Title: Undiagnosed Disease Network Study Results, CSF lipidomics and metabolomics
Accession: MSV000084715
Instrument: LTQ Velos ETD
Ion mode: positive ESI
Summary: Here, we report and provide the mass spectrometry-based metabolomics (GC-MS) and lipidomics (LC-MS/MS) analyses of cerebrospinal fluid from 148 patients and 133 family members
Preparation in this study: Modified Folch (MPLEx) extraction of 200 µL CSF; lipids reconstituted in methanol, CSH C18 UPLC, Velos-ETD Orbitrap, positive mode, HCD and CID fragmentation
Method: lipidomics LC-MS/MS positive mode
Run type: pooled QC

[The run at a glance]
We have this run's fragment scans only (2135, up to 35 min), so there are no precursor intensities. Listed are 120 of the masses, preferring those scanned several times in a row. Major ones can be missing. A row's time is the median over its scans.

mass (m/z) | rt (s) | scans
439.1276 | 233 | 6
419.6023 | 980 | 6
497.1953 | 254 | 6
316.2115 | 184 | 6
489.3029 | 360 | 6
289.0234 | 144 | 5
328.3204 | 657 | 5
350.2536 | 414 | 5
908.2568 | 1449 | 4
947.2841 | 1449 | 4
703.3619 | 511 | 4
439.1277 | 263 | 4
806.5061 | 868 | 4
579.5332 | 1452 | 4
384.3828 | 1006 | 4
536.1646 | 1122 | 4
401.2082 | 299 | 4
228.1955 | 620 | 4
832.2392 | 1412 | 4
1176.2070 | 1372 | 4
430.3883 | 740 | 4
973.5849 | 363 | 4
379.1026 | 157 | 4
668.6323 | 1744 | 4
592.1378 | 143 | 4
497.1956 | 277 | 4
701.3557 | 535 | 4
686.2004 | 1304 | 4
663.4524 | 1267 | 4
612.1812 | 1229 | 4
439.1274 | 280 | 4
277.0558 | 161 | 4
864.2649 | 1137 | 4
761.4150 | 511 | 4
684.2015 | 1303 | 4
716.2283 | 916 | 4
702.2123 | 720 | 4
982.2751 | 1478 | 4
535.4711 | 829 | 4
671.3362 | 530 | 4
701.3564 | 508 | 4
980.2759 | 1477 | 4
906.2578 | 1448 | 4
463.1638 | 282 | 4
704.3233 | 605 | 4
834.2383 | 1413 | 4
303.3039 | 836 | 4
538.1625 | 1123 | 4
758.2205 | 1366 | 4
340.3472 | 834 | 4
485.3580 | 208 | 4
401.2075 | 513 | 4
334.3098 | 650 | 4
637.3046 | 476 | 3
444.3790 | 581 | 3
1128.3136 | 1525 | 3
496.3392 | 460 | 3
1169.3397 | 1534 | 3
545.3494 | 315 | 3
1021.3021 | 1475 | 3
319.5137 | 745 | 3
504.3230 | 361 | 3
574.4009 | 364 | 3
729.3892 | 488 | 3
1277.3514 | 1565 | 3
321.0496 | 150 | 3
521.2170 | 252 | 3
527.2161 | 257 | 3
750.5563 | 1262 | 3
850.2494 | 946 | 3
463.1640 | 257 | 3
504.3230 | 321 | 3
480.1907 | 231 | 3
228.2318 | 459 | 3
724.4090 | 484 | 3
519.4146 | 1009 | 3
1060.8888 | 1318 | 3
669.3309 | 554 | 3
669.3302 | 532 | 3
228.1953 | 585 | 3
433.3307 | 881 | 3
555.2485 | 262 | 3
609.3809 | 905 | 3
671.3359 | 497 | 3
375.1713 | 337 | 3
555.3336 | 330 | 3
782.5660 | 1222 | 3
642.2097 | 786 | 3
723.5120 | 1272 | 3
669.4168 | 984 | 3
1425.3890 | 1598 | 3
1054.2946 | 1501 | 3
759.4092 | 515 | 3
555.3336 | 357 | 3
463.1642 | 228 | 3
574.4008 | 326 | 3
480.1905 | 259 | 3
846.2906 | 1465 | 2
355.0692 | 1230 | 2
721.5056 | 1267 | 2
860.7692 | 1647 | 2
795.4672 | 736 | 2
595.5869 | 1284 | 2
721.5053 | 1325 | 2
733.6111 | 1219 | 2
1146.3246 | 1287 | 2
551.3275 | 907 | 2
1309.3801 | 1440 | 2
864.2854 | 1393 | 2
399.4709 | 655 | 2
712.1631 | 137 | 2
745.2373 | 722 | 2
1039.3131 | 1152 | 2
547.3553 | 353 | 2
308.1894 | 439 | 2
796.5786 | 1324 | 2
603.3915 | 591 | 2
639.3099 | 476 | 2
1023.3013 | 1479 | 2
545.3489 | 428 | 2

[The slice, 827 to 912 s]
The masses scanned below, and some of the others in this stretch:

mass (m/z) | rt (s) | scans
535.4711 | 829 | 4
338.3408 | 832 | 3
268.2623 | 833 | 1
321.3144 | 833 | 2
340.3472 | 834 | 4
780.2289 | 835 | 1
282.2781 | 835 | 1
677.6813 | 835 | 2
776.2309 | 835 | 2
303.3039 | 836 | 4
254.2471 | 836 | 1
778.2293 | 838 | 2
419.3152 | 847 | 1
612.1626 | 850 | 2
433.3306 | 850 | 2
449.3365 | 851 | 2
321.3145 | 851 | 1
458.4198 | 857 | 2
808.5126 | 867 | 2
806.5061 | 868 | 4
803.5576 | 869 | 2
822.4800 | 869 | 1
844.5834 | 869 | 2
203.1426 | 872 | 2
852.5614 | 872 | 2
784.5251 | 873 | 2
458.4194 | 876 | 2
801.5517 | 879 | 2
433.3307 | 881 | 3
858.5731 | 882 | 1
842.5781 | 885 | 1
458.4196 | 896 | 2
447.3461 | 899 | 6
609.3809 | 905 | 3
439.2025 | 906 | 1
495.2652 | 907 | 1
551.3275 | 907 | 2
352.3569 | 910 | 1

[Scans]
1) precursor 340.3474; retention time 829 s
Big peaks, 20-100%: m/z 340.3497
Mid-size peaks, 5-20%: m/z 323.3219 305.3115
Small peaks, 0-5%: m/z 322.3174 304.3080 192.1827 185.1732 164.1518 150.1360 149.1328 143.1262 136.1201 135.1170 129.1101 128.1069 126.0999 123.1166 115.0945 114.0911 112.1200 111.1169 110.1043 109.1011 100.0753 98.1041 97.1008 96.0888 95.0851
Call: Mass differences fit NH3 to 323.3219, H2O + NH3 to 305.3115. By mass alone: 135.1170 C10H15+, 128.1069 C7H14NO+, 123.1166 C9H15+, 114.0911 C6H12NO+, 111.1169 C8H15+, 109.1011 C8H13+, 100.0753 C5H10NO+, 97.1008 C7H13+, 95.0851 C7H11+. No formula scored well. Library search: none.

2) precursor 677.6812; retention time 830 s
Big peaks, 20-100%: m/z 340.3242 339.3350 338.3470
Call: Ion formula C44H87N2O2+; adduct and structure open. What was isolated is the M+2 isotope of that ion.

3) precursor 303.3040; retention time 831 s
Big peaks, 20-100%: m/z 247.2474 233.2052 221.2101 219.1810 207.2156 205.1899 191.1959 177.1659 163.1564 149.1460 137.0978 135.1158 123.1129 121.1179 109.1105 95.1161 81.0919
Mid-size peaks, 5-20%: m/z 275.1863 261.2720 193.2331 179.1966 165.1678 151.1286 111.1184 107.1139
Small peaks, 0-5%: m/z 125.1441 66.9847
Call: Ion formula C22H39+; adduct and structure open. This scan alone may not settle the call. Much of the strong signal is not assigned to this ion.

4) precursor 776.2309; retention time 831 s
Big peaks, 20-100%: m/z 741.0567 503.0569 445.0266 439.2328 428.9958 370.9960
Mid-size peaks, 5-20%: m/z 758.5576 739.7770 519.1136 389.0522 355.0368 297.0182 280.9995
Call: Reads as siloxane background ion. This scan alone may not settle the call.

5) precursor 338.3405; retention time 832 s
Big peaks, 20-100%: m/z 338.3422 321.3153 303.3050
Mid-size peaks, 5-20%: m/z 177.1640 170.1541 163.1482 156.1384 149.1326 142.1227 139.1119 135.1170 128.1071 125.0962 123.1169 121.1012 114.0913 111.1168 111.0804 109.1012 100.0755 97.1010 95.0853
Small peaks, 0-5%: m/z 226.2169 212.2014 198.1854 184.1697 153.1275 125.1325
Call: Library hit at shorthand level: FA 22:1 amide | C22H43NO | [M+H]+.
Annotated peaks:
- 338.3422 = C22H44NO+ (precursor)
- 321.3153 = C22H41O+ loss of NH3
- 303.3050 = C22H39+ loss of H2O + NH3
- 226.2169 = C14H28NO+
- 212.2014 = C13H26NO+
- 198.1854 = C12H24NO+
- 184.1697 = C11H22NO+
- 177.1640 = C13H21+
- 170.1541 = C10H20NO+
- 163.1482 = C12H19+
- 156.1384 = C9H18NO+
- 153.1275 = C10H17O+
- 149.1326 = C11H17+
- 142.1227 = C8H16NO+
- 139.1119 = C9H15O+
- 135.1170 = C10H15+
- 128.1071 = C7H14NO+
- 125.1325 = C9H17+
- 123.1169 = C9H15+
- 121.1012 = C9H13+
- 114.0913 = C6H12NO+
- 111.1168 = C8H15+
- 109.1012 = C8H13+
- 97.1010 = C7H13+

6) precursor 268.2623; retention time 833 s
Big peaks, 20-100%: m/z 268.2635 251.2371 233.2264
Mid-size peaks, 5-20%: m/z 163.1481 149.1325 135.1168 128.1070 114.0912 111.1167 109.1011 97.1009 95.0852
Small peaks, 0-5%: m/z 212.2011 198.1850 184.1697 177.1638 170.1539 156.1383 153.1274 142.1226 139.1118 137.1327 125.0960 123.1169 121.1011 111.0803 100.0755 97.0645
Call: A weak lead: FA 17:1 amide, C17H33NO, [M+H]+.
Annotated peaks:
- 268.2635 = C17H34NO+ (precursor)
- 251.2371 = C17H31O+ loss of NH3
- 233.2264 = C17H29+ loss of H2O + NH3
- 212.2011 = C13H26NO+ loss of C4H8
- 198.1850 = C12H24NO+ loss of C5H10
- 184.1697 = C11H22NO+ loss of C6H12
- 170.1539 = C10H20NO+ loss of C7H14
- 156.1383 = C9H18NO+
- 153.1274 = C10H17O+
- 142.1226 = C8H16NO+
- 139.1118 = C9H15O+
- 137.1327 = C10H17+
- 135.1168 = C10H15+
- 128.1070 = C7H14NO+
- 125.0960 = C8H13O+
- 123.1169 = C9H15+
- 121.1011 = C9H13+
- 114.0912 = C6H12NO+
- 111.1167 = C8H15+
- 111.0803 = C7H11O+
- 109.1011 = C8H13+
- 100.0755 = C5H10NO+
- 97.1009 = C7H13+
- 97.0645 = C6H9O+
- 95.0852 = C7H11+

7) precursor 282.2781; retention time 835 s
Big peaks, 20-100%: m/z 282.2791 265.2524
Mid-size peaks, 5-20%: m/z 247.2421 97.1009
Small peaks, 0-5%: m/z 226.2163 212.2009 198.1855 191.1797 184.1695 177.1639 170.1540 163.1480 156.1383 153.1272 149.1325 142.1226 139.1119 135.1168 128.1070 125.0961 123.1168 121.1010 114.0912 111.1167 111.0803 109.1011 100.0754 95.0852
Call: C18H35NO, seen as [M+H]+: FA 18:1 amide.
Annotated peaks:
- 282.2791 = C18H36NO+ (precursor)
- 265.2524 = C18H33O+ loss of NH3
- 247.2421 = C18H31+ loss of H2O + NH3
- 226.2163 = C14H28NO+ loss of C4H8
- 212.2009 = C13H26NO+ loss of C5H10
- 198.1855 = C12H24NO+ loss of C6H12
- 184.1695 = C11H22NO+ loss of C7H14
- 170.1540 = C10H20NO+
- 156.1383 = C9H18NO+
- 153.1272 = C10H17O+
- 149.1325 = C11H17+
- 142.1226 = C8H16NO+
- 139.1119 = C9H15O+
- 135.1168 = C10H15+
- 128.1070 = C7H14NO+
- 125.0961 = C8H13O+
- 123.1168 = C9H15+
- 121.1010 = C9H13+
- 114.0912 = C6H12NO+
- 111.1167 = C8H15+
- 111.0803 = C7H11O+
- 109.1011 = C8H13+
- 100.0754 = C5H10NO+
- 97.1009 = C7H13+
- 95.0852 = C7H11+

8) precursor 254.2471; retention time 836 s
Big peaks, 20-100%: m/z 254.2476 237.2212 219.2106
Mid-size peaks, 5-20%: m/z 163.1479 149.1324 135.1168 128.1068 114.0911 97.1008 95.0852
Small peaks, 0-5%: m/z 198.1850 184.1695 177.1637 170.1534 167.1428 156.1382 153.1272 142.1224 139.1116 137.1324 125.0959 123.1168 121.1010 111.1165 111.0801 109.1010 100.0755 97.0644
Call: Ion C16H32NO+, likely [M+H]+ of C16H31NO; structure open.
Annotated peaks:
- 254.2476 = C16H32NO+ (precursor)
- 237.2212 = C16H29O+ loss of NH3
- 219.2106 = C16H27+ loss of H2O + NH3
- 198.1850 = C12H24NO+ loss of C4H8
- 184.1695 = C11H22NO+ loss of C5H10
- 177.1637 = C13H21+
- 170.1534 = C10H20NO+ loss of C6H12
- 167.1428 = C11H19O+ loss of C5H13N
- 156.1382 = C9H18NO+ loss of C7H14
- 153.1272 = C10H17O+
- 142.1224 = C8H16NO+
- 139.1116 = C9H15O+
- 137.1324 = C10H17+
- 135.1168 = C10H15+
- 128.1068 = C7H14NO+
- 125.0959 = C8H13O+
- 123.1168 = C9H15+
- 121.1010 = C9H13+
- 114.0911 = C6H12NO+
- 111.1165 = C8H15+
- 111.0801 = C7H11O+
- 109.1010 = C8H13+
- 100.0755 = C5H10NO+
- 97.1008 = C7H13+
- 97.0644 = C6H9O+
- 95.0852 = C7H11+

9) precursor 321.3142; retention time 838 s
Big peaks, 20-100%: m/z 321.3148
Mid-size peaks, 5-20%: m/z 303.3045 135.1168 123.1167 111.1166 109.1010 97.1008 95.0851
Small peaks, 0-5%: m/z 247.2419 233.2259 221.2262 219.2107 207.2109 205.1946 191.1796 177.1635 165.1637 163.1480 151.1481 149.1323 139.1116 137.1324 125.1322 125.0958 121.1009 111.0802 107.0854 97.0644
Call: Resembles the [M+H-H2O]+ spectrum of Lactobacillic acid (CCCCCCC1CC1CCCCCCCCCC(=O)O, m/z 279.2682); the precursor differs by +C3H6. That gives C22H41O+.
Annotated peaks:
- 321.3148 = C22H41O+ (precursor)
- 303.3045 = C22H39+ loss of H2O
- 247.2419 = C18H31+ loss of C4H10O
- 233.2259 = C17H29+ loss of C5H12O
- 221.2262 = C16H29+
- 219.2107 = C16H27+
- 207.2109 = C15H27+
- 205.1946 = C15H25+
- 191.1796 = C14H23+
- 177.1635 = C13H21+
- 165.1637 = C12H21+
- 163.1480 = C12H19+
- 151.1481 = C11H19+
- 149.1323 = C11H17+
- 139.1116 = C9H15O+
- 137.1324 = C10H17+
- 135.1168 = C10H15+
- 125.1322 = C9H17+
- 125.0958 = C8H13O+
- 123.1167 = C9H15+
- 121.1009 = C9H13+
- 111.1166 = C8H15+
- 111.0802 = C7H11O+
- 109.1010 = C8H13+
- 107.0854 = C8H11+
- 97.1008 = C7H13+
- 97.0644 = C6H9O+
- 95.0851 = C7H11+

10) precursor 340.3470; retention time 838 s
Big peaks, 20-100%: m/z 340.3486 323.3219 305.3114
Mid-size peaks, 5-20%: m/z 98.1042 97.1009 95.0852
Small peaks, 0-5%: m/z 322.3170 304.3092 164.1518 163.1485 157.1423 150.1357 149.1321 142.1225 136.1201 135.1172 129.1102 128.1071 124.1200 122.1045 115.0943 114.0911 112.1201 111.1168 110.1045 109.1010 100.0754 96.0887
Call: Mass differences fit NH3 to 323.3219, H2O + NH3 to 305.3114. By mass alone: 135.1172 C10H15+, 128.1071 C7H14NO+, 114.0911 C6H12NO+, 111.1168 C8H15+, 109.1010 C8H13+, 100.0754 C5H10NO+, 97.1009 C7H13+, 95.0852 C7H11+. No formula scored well. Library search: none.

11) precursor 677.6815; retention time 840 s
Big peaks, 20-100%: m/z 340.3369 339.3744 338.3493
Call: Tentative composition C44H87N2O2+. What was isolated is the M+2 isotope of that ion.

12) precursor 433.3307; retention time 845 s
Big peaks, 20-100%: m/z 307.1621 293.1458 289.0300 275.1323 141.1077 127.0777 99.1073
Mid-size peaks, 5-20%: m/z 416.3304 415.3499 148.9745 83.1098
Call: Tentative composition C27H45O4+. This scan alone may not settle the call. Much of the strong signal is not assigned to this ion.

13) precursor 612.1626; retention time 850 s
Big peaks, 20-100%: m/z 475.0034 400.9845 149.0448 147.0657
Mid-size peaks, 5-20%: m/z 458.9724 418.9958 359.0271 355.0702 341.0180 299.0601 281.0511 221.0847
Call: Reads as siloxane background ion.

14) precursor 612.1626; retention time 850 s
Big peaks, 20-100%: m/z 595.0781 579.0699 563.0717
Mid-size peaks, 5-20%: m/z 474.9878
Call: Reads as siloxane background ion. This scan alone may not settle the call.

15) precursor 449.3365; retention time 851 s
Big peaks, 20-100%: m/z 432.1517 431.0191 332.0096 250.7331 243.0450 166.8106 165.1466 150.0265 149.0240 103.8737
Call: Tentative composition C26H45N2O4+. This scan alone may not settle the call.

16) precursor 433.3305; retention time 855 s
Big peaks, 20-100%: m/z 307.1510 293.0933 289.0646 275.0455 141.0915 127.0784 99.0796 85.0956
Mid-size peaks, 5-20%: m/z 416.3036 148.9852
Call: Tentative composition C27H45O4+. Much of the strong signal is not assigned to this ion.

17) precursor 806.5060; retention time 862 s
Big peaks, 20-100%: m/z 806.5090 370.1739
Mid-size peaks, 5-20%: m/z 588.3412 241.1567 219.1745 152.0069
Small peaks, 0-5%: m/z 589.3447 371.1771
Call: [M+Na]+ of C48H69N3O6; a weak lead is CC(C)Cc1cc(Cn2c(=O)n(Cc3cc(CC(C)C)c(O)c(C(C)(C)C)c3)c(=O)n(Cc3cc(CC(C)C)c(O)c(C(C)(C)C)c3)c2=O)cc(C(C)(C)C)c1O or something close to it.
Annotated peaks:
- 806.5090 = C48H69N3NaO6+ (precursor)
- 370.1739 = C18H25N3NaO4+
- 241.1567 = C15H22NaO+
- 219.1745 = C15H23O+
- 152.0069 = C3H3N3NaO3+

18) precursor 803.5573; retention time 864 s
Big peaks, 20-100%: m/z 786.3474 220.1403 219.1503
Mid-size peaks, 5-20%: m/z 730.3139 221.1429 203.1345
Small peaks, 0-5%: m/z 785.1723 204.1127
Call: Tentative composition C48H73N4O6+. What was isolated is the M+2 isotope of that ion.

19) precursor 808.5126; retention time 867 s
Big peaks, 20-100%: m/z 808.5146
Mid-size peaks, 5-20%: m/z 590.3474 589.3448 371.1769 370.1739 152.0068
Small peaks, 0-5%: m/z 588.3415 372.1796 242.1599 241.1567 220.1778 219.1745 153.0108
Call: Tentative composition C48H69N3NaO6+. What was isolated is the M+2 isotope of that ion.

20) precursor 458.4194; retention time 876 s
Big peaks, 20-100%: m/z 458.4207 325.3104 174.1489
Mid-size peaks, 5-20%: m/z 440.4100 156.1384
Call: Ion C27H56NO4+, likely [M+H]+ of C27H55NO4; structure open.
Annotated peaks:
- 458.4207 = C27H56NO4+ (precursor)
- 440.4100 = C27H54NO3+ loss of H2O
- 325.3104 = C21H41O2+
- 174.1489 = C9H20NO2+
- 156.1384 = C9H18NO+
Chance of each structure for C27H55NO4 [M+H]+:
- CCCCCCCCCCCCCCCCCC(=O)OC(C)CN(CC(C)O)CC(C)O (in silico): 0.10
- not listed: 0.90

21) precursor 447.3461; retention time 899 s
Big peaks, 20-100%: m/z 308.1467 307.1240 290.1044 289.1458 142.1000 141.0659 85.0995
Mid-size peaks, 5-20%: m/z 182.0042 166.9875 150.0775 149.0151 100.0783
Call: Tentative composition C28H47O4+. This scan alone may not settle the call. Much of the strong signal is not assigned to this ion.

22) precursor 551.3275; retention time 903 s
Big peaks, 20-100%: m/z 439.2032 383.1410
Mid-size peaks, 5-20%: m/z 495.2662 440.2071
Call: Tentatively bis(2,4-ditert-butylphenyl) phenyl phosphate, CC(C)(C)c1ccc(OP(=O)(Oc2ccccc2)Oc2ccc(C(C)(C)C)cc2C(C)(C)C)c(C(C)(C)C)c1 (C34H47O4P, [M+H]+).
Annotated peaks:
- 495.2662 = C30H40O4P+ loss of C4H8
- 439.2032 = C26H32O4P+
- 383.1410 = C22H24O4P+
Chance of each structure for C34H47O4P [M+H]+:
- bis(2,4-ditert-butylphenyl) phenyl phosphate, CC(C)(C)c1ccc(OP(=O)(Oc2ccccc2)Oc2ccc(C(C)(C)C)cc2C(C)(C)C)c(C(C)(C)C)c1: 0.54
- not listed: 0.46

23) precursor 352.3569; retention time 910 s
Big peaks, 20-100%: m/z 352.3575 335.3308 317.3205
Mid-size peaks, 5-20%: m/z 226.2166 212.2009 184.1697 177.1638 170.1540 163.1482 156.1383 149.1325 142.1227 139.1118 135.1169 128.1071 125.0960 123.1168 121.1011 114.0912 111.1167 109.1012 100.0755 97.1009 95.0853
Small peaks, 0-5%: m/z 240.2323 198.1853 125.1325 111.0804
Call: A weak lead: FA 23:1 amide, C23H45NO, [M+H]+.
Annotated peaks:
- 352.3575 = C23H46NO+ (precursor)
- 335.3308 = C23H43O+ loss of NH3
- 317.3205 = C23H41+ loss of H2O + NH3
- 240.2323 = C15H30NO+
- 226.2166 = C14H28NO+
- 212.2009 = C13H26NO+
- 198.1853 = C12H24NO+
- 184.1697 = C11H22NO+
- 177.1638 = C13H21+
- 170.1540 = C10H20NO+
- 163.1482 = C12H19+
- 156.1383 = C9H18NO+
- 149.1325 = C11H17+
- 142.1227 = C8H16NO+
- 139.1118 = C9H15O+
- 135.1169 = C10H15+
- 128.1071 = C7H14NO+
- 125.1325 = C9H17+
- 125.0960 = C8H13O+
- 123.1168 = C9H15+
- 121.1011 = C9H13+
- 114.0912 = C6H12NO+
- 111.1167 = C8H15+
- 111.0804 = C7H11O+
- 109.1012 = C8H13+
- 100.0755 = C5H10NO+
- 97.1009 = C7H13+
- 95.0853 = C7H11+

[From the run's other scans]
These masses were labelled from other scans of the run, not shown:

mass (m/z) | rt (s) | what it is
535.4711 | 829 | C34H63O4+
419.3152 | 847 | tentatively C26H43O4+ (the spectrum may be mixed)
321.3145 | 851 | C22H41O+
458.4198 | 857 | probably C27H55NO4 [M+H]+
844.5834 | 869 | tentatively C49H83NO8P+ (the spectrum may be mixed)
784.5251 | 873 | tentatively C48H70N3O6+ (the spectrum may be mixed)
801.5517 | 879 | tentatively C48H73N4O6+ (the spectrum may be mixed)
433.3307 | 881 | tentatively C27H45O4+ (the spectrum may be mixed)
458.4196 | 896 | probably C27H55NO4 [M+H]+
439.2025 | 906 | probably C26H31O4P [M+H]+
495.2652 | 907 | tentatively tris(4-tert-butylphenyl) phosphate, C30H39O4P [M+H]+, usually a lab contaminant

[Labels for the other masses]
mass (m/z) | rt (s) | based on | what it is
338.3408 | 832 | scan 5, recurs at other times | putatively FA 22:1 amide, C22H43NO [M+H]+, usually a lab contaminant (perhaps background, or a peak's tail)
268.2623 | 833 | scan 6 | tentatively FA 17:1 amide, C17H33NO [M+H]+, usually a lab contaminant
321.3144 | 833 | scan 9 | C22H41O+
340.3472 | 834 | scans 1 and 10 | unassigned
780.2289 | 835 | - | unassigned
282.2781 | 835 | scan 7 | putatively FA 18:1 amide, C18H35NO [M+H]+, usually a lab contaminant
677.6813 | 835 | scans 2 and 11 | perhaps an isotope peak of C44H87N2O2+
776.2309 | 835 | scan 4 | probably a siloxane background ion
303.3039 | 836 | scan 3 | probably C22H39+ (the spectrum may be mixed)
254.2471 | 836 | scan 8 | probably C16H31NO [M+H]+
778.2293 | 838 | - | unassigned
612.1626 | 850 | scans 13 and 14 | probably a siloxane background ion
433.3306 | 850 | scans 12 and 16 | tentatively C27H45O4+ (the spectrum may be mixed)
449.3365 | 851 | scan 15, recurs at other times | tentatively C26H45N2O4+ (perhaps background, or a peak's tail)
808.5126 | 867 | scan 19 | perhaps an isotope peak of C48H69N3NaO6+
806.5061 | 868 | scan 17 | tentatively CC(C)Cc1cc(Cn2c(=O)n(Cc3cc(CC(C)C)c(O)c(C(C)(C)C)c3)c(=O)n(Cc3cc(CC(C)C)c(O)c(C(C)(C)C)c3)c2=O)cc(C(C)(C)C)c1O or an isomer, C48H69N3O6 [M+Na]+, usually a lab contaminant
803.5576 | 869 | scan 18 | perhaps an isotope peak of C48H73N4O6+
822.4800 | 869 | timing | probably [M+K]+ of the molecule that gives 806.5061 (C48H69N3O6), usually a lab contaminant
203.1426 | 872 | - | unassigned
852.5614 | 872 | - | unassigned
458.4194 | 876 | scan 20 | probably C27H55NO4 [M+H]+
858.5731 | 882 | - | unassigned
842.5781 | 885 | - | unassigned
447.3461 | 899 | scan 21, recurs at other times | tentatively C28H47O4+ (the spectrum may be mixed) (perhaps background, or a peak's tail)
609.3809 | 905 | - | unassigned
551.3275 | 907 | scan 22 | tentatively bis(2,4-ditert-butylphenyl) phenyl phosphate, C34H47O4P [M+H]+, usually a lab contaminant
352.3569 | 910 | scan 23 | tentatively FA 23:1 amide, C23H45NO [M+H]+, usually a lab contaminant

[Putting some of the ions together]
- At 868 s, 2 masses probably come from one molecule, tentatively CC(C)Cc1cc(Cn2c(=O)n(Cc3cc(CC(C)C)c(O)c(C(C)(C)C)c3)c(=O)n(Cc3cc(CC(C)C)c(O)c(C(C)(C)C)c3)c2=O)cc(C(C)(C)C)c1O or an isomer (C48H69N3O6), usually a lab contaminant: 806.5061 [M+Na]+ and 822.4800 [M+K]+.